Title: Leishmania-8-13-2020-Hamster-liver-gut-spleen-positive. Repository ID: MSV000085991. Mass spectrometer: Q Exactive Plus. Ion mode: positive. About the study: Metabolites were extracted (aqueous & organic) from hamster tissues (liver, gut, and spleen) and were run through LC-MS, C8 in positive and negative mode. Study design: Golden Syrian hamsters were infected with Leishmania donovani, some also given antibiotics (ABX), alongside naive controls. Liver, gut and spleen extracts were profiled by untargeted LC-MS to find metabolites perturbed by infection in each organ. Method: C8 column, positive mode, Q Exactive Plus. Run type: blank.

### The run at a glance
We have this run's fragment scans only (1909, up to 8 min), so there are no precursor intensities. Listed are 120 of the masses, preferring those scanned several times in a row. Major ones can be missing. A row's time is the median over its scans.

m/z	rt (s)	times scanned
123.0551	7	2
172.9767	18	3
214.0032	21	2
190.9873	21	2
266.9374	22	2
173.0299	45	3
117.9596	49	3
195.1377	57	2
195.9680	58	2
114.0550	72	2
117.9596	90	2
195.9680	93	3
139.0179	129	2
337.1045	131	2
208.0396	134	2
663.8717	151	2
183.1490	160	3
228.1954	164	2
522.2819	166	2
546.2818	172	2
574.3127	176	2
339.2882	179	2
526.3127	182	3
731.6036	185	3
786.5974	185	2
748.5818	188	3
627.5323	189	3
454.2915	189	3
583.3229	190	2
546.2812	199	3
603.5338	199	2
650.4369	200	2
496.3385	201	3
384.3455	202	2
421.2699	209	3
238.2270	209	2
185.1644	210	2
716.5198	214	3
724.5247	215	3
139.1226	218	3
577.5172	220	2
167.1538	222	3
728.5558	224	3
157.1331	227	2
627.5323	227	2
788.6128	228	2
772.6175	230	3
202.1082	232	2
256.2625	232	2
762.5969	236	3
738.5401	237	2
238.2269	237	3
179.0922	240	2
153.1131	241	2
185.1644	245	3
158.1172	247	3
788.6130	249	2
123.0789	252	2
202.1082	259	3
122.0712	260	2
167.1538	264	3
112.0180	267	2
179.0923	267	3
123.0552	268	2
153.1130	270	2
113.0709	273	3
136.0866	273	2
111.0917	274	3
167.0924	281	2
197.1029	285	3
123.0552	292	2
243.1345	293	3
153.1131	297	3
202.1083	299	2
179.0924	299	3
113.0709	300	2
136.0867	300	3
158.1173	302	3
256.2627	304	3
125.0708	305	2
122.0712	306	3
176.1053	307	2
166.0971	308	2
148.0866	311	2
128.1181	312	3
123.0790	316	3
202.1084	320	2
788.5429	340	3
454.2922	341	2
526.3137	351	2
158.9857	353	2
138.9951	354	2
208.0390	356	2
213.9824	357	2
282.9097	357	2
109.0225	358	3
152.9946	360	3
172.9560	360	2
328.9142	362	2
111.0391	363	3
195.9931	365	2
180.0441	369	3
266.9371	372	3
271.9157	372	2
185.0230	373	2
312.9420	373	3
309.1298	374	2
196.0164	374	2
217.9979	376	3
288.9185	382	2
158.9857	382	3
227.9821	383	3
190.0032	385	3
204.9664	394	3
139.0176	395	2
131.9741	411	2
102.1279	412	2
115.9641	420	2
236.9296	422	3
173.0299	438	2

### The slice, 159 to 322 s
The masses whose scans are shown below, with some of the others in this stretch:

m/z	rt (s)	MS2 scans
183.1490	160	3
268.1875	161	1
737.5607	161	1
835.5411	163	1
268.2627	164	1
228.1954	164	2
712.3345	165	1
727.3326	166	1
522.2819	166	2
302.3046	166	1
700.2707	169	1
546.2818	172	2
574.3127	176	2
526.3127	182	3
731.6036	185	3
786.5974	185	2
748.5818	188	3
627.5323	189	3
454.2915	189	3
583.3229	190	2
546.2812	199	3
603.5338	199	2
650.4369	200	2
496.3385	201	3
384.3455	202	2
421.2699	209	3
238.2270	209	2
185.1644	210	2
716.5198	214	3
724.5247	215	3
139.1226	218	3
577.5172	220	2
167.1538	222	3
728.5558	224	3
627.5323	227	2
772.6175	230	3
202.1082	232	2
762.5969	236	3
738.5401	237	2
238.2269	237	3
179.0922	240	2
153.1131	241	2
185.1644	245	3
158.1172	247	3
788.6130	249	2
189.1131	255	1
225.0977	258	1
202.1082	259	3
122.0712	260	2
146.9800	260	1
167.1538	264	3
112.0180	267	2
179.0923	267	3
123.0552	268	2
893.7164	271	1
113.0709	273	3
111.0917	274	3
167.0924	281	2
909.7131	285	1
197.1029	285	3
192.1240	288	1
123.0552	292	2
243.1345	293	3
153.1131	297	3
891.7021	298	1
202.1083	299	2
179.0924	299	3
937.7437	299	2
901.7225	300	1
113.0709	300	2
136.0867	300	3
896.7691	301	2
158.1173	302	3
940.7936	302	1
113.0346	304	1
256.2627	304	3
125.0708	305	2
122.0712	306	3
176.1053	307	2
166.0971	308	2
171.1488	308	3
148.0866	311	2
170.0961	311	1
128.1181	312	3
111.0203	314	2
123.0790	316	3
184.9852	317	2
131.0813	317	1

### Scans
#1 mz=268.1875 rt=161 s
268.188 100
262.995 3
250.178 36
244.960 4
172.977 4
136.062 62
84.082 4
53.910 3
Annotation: Losses from the precursor: H2O to 250.178. Small ions: 84.082 C5H10N+.

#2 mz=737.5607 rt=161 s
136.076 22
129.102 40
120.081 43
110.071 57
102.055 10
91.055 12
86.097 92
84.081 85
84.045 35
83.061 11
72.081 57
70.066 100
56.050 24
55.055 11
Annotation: Small ions: 120.081 C8H10N+, 110.071 C5H8N3+, 102.055 C4H8NO2+, 91.055 C7H7+, 86.097 C5H12N+, 84.081 C5H10N+, 84.045 C4H6NO+, 83.061 C4H7N2+, 72.081 C4H10N+, 70.066 C4H8N+, 56.050 C3H6N+, 55.055 C4H7+.

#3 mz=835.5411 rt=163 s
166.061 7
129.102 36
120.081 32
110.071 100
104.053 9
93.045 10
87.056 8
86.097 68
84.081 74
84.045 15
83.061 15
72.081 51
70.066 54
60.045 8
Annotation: Small ions: 120.081 C8H10N+, 110.071 C5H8N3+, 93.045 C5H5N2+, 87.056 C3H7N2O+, 86.097 C5H12N+, 84.081 C5H10N+, 84.045 C4H6NO+, 83.061 C4H7N2+, 72.081 C4H10N+, 70.066 C4H8N+, 60.045 C2H6NO+.

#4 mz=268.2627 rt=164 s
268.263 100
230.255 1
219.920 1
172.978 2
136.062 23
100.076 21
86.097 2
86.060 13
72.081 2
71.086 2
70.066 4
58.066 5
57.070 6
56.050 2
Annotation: The ion is C17H34NO+. (p = 0.95).
Peak assignments: m/z 56.050 C3H6N+; m/z 57.070 C4H9+; m/z 58.066 C3H8N+; m/z 70.066 C4H8N+ (loss of C13H26O); m/z 71.086 C5H11+ (loss of C12H23NO); m/z 72.081 C4H10N+ (loss of C13H24O); m/z 86.060 C4H8NO+ (loss of C13H26); m/z 86.097 C5H12N+ (loss of C12H22O); m/z 100.076 C5H10NO+ (loss of C12H24); m/z 268.263 C17H34NO+ precursor

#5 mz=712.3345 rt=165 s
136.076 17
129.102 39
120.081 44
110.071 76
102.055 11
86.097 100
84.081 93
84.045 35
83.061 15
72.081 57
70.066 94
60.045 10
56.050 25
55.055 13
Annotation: Small ions: 129.102 C6H13N2O+, 120.081 C8H10N+, 110.071 C5H8N3+, 102.055 C4H8NO2+, 86.097 C5H12N+, 84.081 C5H10N+, 84.045 C4H6NO+, 83.061 C4H7N2+, 72.081 C4H10N+, 70.066 C4H8N+, 60.045 C2H6NO+, 56.050 C3H6N+, 55.055 C4H7+.

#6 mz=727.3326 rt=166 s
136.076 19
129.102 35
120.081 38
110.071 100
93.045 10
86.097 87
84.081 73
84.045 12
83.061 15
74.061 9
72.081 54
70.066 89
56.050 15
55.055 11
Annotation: Small ions: 136.076 C8H10NO+, 120.081 C8H10N+, 110.071 C5H8N3+, 93.045 C5H5N2+, 86.097 C5H12N+, 84.081 C5H10N+, 84.045 C4H6NO+, 83.061 C4H7N2+, 74.061 C3H8NO+, 72.081 C4H10N+, 70.066 C4H8N+, 56.050 C3H6N+, 55.055 C4H7+.

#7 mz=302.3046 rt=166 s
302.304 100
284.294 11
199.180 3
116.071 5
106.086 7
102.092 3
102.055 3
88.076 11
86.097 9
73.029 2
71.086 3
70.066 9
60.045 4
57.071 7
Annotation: The ion is C18H40NO2+. (p = 1.00).
Peak assignments: m/z 57.071 C4H9+; m/z 71.086 C5H11+; m/z 73.029 C3H5O2+; m/z 302.304 C18H40NO2+ precursor

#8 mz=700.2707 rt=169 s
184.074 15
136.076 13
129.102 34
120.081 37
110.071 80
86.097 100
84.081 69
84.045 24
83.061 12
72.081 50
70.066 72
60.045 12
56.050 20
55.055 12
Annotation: Small ions: 136.076 C8H10NO+, 120.081 C8H10N+, 110.071 C5H8N3+, 86.097 C5H12N+, 84.081 C5H10N+, 84.045 C4H6NO+, 83.061 C4H7N2+, 72.081 C4H10N+, 70.066 C4H8N+, 60.045 C2H6NO+, 56.050 C3H6N+, 55.055 C4H7+.

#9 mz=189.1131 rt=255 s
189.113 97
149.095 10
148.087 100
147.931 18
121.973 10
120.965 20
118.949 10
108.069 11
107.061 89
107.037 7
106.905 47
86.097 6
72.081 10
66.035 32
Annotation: The ion is C10H13N4+. A better scan would help confirm this. (p = 0.96).
Peak assignments: m/z 66.035 C4H4N+ (loss of C6H9N3); m/z 72.081 C4H10N+ (loss of C6H3N3); m/z 107.061 C6H7N2+ (loss of C4H6N2); m/z 108.069 C6H8N2+•; m/z 148.087 C8H10N3+ (loss of C2H3N); m/z 149.095 C8H11N3+•; m/z 189.113 C10H13N4+ precursor

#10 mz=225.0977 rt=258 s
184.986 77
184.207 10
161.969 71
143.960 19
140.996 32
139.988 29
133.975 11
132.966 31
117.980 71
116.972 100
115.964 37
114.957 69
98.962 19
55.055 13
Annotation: Small ions: 55.055 C4H7+.

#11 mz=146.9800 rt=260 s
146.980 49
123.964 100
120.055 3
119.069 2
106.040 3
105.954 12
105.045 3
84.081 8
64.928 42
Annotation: Likely magnesium adduct ion: MgC2H4N2O2Cl+. (p = 0.69)

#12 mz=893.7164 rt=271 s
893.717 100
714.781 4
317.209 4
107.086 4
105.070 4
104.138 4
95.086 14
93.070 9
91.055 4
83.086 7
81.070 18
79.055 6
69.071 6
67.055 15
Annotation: Tentative composition C55H98NaO7+.
Peak assignments: m/z 67.055 C5H7+; m/z 69.071 C5H9+; m/z 79.055 C6H7+; m/z 81.070 C6H9+; m/z 83.086 C6H11+; m/z 91.055 C7H7+; m/z 93.070 C7H9+; m/z 95.086 C7H11+; m/z 105.070 C8H9+; m/z 107.086 C8H11+; m/z 317.209 C18H30NaO3+; m/z 893.717 C55H98NaO7+ precursor

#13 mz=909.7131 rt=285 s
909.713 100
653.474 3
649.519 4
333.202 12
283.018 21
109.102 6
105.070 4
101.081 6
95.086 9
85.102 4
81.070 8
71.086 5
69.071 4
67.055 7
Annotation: The ion is C55H98NaO8+. (p = 0.92). Likely class: Glycerolipids. This ion alone may not settle the call.
Peak assignments: m/z 67.055 C5H7+; m/z 69.071 C5H9+; m/z 71.086 C5H11+; m/z 81.070 C6H9+; m/z 85.102 C6H13+; m/z 95.086 C7H11+; m/z 105.070 C8H9+; m/z 109.102 C8H13+; m/z 649.519 C41H70NaO4+; m/z 653.474 C39H66NaO6+; m/z 909.713 C55H98NaO8+ precursor

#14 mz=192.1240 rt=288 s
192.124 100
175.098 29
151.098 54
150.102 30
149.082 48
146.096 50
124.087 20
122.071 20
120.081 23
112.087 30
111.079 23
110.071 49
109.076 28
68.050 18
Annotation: Tentative composition C9H14N5+. (p = 0.88).
Peak assignments: m/z 68.050 C4H6N+ (loss of C5H8N4); m/z 109.076 C6H9N2+ (loss of C3H5N3); m/z 110.071 C5H8N3+ (loss of C4H6N2); m/z 112.087 C5H10N3+ (loss of C4H4N2); m/z 122.071 C6H8N3+ (loss of C3H6N2); m/z 124.087 C6H10N3+ (loss of C3H4N2); m/z 149.082 C7H9N4+ (loss of C2H5N); m/z 151.098 C7H11N4+ (loss of C2H3N); m/z 175.098 C9H11N4+ (loss of NH3); m/z 192.124 C9H14N5+ precursor

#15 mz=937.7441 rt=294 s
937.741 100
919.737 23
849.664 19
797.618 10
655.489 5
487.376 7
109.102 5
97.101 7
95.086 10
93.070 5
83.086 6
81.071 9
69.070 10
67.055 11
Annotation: Losses from the precursor: H2O to 919.737. Small ions: 109.102 C8H13+, 97.101 C7H13+, 95.086 C7H11+, 93.070 C7H9+, 83.086 C6H11+, 81.071 C6H9+, 69.070 C5H9+, 67.055 C5H7+.

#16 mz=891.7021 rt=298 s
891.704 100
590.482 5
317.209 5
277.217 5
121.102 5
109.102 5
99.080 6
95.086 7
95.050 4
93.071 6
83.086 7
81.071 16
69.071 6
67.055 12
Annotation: Tentative composition C55H96NaO7+.
Peak assignments: m/z 67.055 C5H7+; m/z 69.071 C5H9+; m/z 81.071 C6H9+; m/z 83.086 C6H11+; m/z 93.071 C7H9+; m/z 95.050 C6H7O+; m/z 95.086 C7H11+; m/z 109.102 C8H13+; m/z 121.102 C9H13+; m/z 277.217 C18H29O2+; m/z 317.209 C18H30NaO3+; m/z 891.704 C55H96NaO7+ precursor

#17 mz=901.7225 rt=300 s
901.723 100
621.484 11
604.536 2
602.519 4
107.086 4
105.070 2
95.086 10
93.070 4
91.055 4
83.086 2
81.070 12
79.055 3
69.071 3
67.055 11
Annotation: Tentative composition C57H98NaO6+.
Peak assignments: m/z 67.055 C5H7+; m/z 69.071 C5H9+; m/z 79.055 C6H7+; m/z 81.070 C6H9+; m/z 83.086 C6H11+; m/z 91.055 C7H7+; m/z 93.070 C7H9+; m/z 95.086 C7H11+; m/z 105.070 C8H9+; m/z 107.086 C8H11+; m/z 621.484 C39H66NaO4+; m/z 901.723 C57H98NaO6+ precursor

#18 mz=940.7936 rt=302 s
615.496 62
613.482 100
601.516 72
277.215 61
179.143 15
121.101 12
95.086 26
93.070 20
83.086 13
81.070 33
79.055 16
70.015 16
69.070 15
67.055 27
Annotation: Tentative composition C59H106NO7+. (p = 0.55).
Peak assignments: m/z 67.055 C5H7+; m/z 69.070 C5H9+; m/z 79.055 C6H7+; m/z 81.070 C6H9+; m/z 83.086 C6H11+; m/z 93.070 C7H9+; m/z 95.086 C7H11+; m/z 121.101 C9H13+; m/z 179.143 C12H19O+; m/z 613.482 C39H65O5+

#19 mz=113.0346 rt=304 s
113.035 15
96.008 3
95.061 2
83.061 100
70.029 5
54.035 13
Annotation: The ion is C4H5N2O2+. Much of the strong signal is not assigned to this ion.

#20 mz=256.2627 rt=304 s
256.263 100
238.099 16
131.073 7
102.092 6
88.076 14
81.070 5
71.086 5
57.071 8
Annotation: Tentatively Palmitamide, CCCCCCCCCCCCCCCC(N)=O or a related isomer (C16H33NO, [M+H]+). (p = 0.68).
Peak assignments: m/z 57.071 C4H9+ (loss of C12H25NO); m/z 71.086 C5H11+ (loss of C11H23NO); m/z 81.070 C6H9+; m/z 88.076 C4H10NO+ (loss of C12H24); m/z 102.092 C5H12NO+ (loss of C11H22); m/z 256.263 C16H34NO+ precursor

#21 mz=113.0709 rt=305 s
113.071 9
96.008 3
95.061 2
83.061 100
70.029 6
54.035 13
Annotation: Likely formula C5H8N2O ([M+H]+, ion C5H9N2O+). (p = 0.85).
Peak assignments: m/z 54.035 C3H4N+ (loss of C2H5NO); m/z 70.029 C3H4NO+ (loss of C2H5N); m/z 83.061 C4H7N2+ (loss of CH2O); m/z 113.071 C5H9N2O+ precursor

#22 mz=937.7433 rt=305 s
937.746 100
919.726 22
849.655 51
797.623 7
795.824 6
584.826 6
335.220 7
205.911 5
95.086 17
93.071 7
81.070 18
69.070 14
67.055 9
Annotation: Likely formula C54H97NO10 ([M+NH4]+, ion C54H101N2O10+). (p = 0.71).
Candidates for C54H97NO10 [M+NH4]+, with the chance of each: CCCCCCCCCC=CCCC=CC(O)C(COC1OC(CO)C(O)C(O)C1O)NC(=O)CCC=CCC=CCCCCCCCCOC(=O)CCCCCCCCCCCCC: 7%; CCCCC=CCCCCCCC(O)C(=O)NC(COC1OC(CO)C(O)C(O)C1OC(=O)CCC=CCC=CCCCCCCCC)C(O)C=CCCCCCCCCCCCCC: 6%; CCCCCCCCC=CCCC=CC(O)C(COC1OC(CO)C(O)C(O)C1O)NC(=O)CCC=CCC=CCCCCCCCCOC(=O)CCCCCCCCCCCCCC: 5%; CCCCCCC=CCCC=CC(O)C(COC1OC(CO)C(O)C(O)C1O)NC(=O)CCC=CCC=CCCCCCCCCOC(=O)CCCCCCCCCCCCCCCC: 4%; CCCCCC=CCCC=CC(O)C(COC1OC(CO)C(O)C(O)C1O)NC(=O)CCC=CCC=CCCCCCCCCOC(=O)CCCCCCCCCCCCCCCCC: 4%; not listed: 74%
Peak assignments: m/z 67.055 C5H7+; m/z 69.070 C5H9+; m/z 81.070 C6H9+; m/z 93.071 C7H9+; m/z 95.086 C7H11+; m/z 335.220 C15H31N2O6+; m/z 797.623 C45H85N2O9+ (loss of C9H16O); m/z 849.655 C49H89N2O9+ (loss of C5H12O); m/z 937.746 C54H101N2O10+ precursor

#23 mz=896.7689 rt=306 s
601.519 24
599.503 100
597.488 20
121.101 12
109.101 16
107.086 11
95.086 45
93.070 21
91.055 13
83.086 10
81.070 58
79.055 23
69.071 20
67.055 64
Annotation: triacylglycerol; TG 54:6; C57H98O6; [M+NH4]+.
Peak assignments: m/z 67.055 C5H7+; m/z 69.071 C5H9+; m/z 79.055 C6H7+; m/z 81.070 C6H9+; m/z 83.086 C6H11+; m/z 91.055 C7H7+; m/z 93.070 C7H9+; m/z 95.086 C7H11+; m/z 107.086 C8H11+; m/z 109.101 C8H13+; m/z 121.101 C9H13+; m/z 597.488 C39H65O4+; m/z 599.503 C39H67O4+; m/z 601.519 C39H69O4+

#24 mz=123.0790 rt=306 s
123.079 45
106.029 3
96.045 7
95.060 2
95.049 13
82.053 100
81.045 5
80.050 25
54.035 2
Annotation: Losses from the precursor: C2H4 to 95.049. Small ions: 95.049 C6H7O+, 81.045 C4H5N2+, 80.050 C5H6N+.

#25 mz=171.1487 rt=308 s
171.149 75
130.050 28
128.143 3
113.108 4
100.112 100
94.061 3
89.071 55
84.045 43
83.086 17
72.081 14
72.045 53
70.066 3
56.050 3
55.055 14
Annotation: Likely formula C9H18N2O ([M+H]+, ion C9H19N2O+). (p = 0.83).
Peak assignments: m/z 55.055 C4H7+ (loss of C5H12N2O); m/z 72.045 C3H6NO+ (loss of C6H13N); m/z 72.081 C4H10N+ (loss of C5H9NO); m/z 83.086 C6H11+ (loss of C3H8N2O); m/z 84.045 C4H6NO+ (loss of C5H13N); m/z 89.071 C3H9N2O+ (loss of C6H10); m/z 100.112 C6H14N+ (loss of C3H5NO); m/z 171.149 C9H19N2O+ precursor

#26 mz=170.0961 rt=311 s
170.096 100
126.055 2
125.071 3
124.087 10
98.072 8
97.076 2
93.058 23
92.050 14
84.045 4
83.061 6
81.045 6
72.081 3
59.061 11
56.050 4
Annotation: The ion is C12H12N+.

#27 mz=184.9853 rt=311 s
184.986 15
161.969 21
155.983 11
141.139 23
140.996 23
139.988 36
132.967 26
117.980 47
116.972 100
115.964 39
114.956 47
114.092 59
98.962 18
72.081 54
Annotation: Likely inorganic or metal-containing ion. A better scan would help confirm this. (p = 0.78)

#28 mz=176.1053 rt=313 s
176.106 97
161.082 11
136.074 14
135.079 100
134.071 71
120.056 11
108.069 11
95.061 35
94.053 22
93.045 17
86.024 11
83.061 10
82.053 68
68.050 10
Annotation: Small ions: 134.071 C7H8N3+, 120.056 C6H6N3+, 86.024 C3H4NO2+, 83.061 C4H7N2+, 68.050 C4H6N+.

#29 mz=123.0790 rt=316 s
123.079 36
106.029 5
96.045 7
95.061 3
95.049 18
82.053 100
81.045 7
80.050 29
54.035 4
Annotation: Losses from the precursor: C2H4 to 95.049. Small ions: 95.049 C6H7O+, 81.045 C4H5N2+, 80.050 C5H6N+.

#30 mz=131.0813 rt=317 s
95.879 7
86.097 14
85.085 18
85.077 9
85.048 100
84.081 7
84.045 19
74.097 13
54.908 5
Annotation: Tentative composition C5H11N2O2+. Much of the strong signal is not assigned to this ion.

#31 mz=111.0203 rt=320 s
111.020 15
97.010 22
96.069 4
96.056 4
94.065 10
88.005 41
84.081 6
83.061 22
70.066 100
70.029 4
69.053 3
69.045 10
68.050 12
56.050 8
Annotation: Unknown.

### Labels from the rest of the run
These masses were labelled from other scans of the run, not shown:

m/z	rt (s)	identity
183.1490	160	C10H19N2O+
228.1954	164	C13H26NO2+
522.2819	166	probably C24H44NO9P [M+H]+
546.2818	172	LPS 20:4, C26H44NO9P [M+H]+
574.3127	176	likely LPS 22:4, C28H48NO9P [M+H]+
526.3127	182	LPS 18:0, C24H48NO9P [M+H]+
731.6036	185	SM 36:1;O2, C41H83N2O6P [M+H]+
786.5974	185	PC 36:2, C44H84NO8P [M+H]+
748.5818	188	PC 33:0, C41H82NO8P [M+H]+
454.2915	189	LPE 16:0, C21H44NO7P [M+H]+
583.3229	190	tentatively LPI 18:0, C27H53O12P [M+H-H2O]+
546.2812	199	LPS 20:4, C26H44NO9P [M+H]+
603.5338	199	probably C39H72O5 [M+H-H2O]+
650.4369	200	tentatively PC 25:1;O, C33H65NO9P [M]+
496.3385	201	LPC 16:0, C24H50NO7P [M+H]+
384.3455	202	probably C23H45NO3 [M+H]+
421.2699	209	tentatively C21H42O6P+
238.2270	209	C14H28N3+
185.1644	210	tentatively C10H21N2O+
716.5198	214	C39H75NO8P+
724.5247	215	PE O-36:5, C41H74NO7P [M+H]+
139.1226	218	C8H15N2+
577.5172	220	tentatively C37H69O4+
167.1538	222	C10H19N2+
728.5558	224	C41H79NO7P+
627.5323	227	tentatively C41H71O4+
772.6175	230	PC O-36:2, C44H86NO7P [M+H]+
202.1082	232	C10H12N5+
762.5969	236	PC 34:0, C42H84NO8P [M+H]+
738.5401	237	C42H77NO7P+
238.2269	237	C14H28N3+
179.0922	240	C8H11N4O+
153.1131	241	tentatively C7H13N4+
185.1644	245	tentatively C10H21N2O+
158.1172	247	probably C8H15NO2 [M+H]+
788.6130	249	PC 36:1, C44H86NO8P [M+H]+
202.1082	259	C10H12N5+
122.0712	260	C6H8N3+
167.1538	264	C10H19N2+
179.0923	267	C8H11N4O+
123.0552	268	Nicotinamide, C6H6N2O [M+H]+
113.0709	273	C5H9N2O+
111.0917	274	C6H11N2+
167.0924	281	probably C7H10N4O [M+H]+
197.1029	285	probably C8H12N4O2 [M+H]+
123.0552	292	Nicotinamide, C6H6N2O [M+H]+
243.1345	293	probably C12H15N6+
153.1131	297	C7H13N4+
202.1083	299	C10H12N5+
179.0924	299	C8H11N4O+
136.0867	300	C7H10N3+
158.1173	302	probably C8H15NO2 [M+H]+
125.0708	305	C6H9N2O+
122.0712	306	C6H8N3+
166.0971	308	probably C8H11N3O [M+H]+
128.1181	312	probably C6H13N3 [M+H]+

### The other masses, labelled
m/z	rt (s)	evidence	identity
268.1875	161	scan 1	unassigned
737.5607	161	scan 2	unassigned
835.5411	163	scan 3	unassigned
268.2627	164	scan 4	C17H34NO+
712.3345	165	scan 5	unassigned
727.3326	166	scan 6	unassigned
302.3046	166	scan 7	C18H40NO2+
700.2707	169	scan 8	unassigned
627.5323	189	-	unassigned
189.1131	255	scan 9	probably C10H13N4+
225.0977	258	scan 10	unassigned
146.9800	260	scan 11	probably a magnesium adduct ion
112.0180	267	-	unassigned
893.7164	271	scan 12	tentatively C55H98NaO7+
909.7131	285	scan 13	probably C55H98NaO8+
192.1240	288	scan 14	tentatively C9H14N5+
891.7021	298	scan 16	tentatively C55H96NaO7+
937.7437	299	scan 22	probably C54H97NO10 [M+NH4]+
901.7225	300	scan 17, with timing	probably [M+Na]+ of the molecule that gives 896.7691 (TG 54:6)
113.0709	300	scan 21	probably C5H8N2O [M+H]+
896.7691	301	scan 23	TG 54:6, C57H98O6 [M+NH4]+
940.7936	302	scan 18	tentatively C59H106NO7+
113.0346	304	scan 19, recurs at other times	probably C4H5N2O2+ (the spectrum may be mixed) (perhaps background, or a peak's tail)
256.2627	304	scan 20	tentatively Palmitamide or an isomer, C16H33NO [M+H]+, usually a lab contaminant
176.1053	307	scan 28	unassigned
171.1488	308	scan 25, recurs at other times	probably C9H18N2O [M+H]+ (perhaps background, or a peak's tail)
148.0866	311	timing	probably [M+H-H2O]+ of the molecule that gives 166.0971 (C8H11N3O)
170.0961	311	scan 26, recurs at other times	probably C12H12N+ (perhaps background, or a peak's tail)
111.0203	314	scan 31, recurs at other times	unassigned (perhaps background, or a peak's tail)
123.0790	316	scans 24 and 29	unassigned
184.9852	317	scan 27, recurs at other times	probably an inorganic or metal-containing ion (perhaps background, or a peak's tail)
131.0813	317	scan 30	tentatively C5H11N2O2+ (the spectrum may be mixed)

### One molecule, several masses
- At 301 s, 2 masses probably come from one molecule, TG 54:6 (C57H98O6): 896.7691 [M+NH4]+ and 901.7225 [M+Na]+.
- At 308 s, 2 masses probably come from one molecule, C8H11N3O: 166.0971 [M+H]+ and 148.0866 [M+H-H2O]+.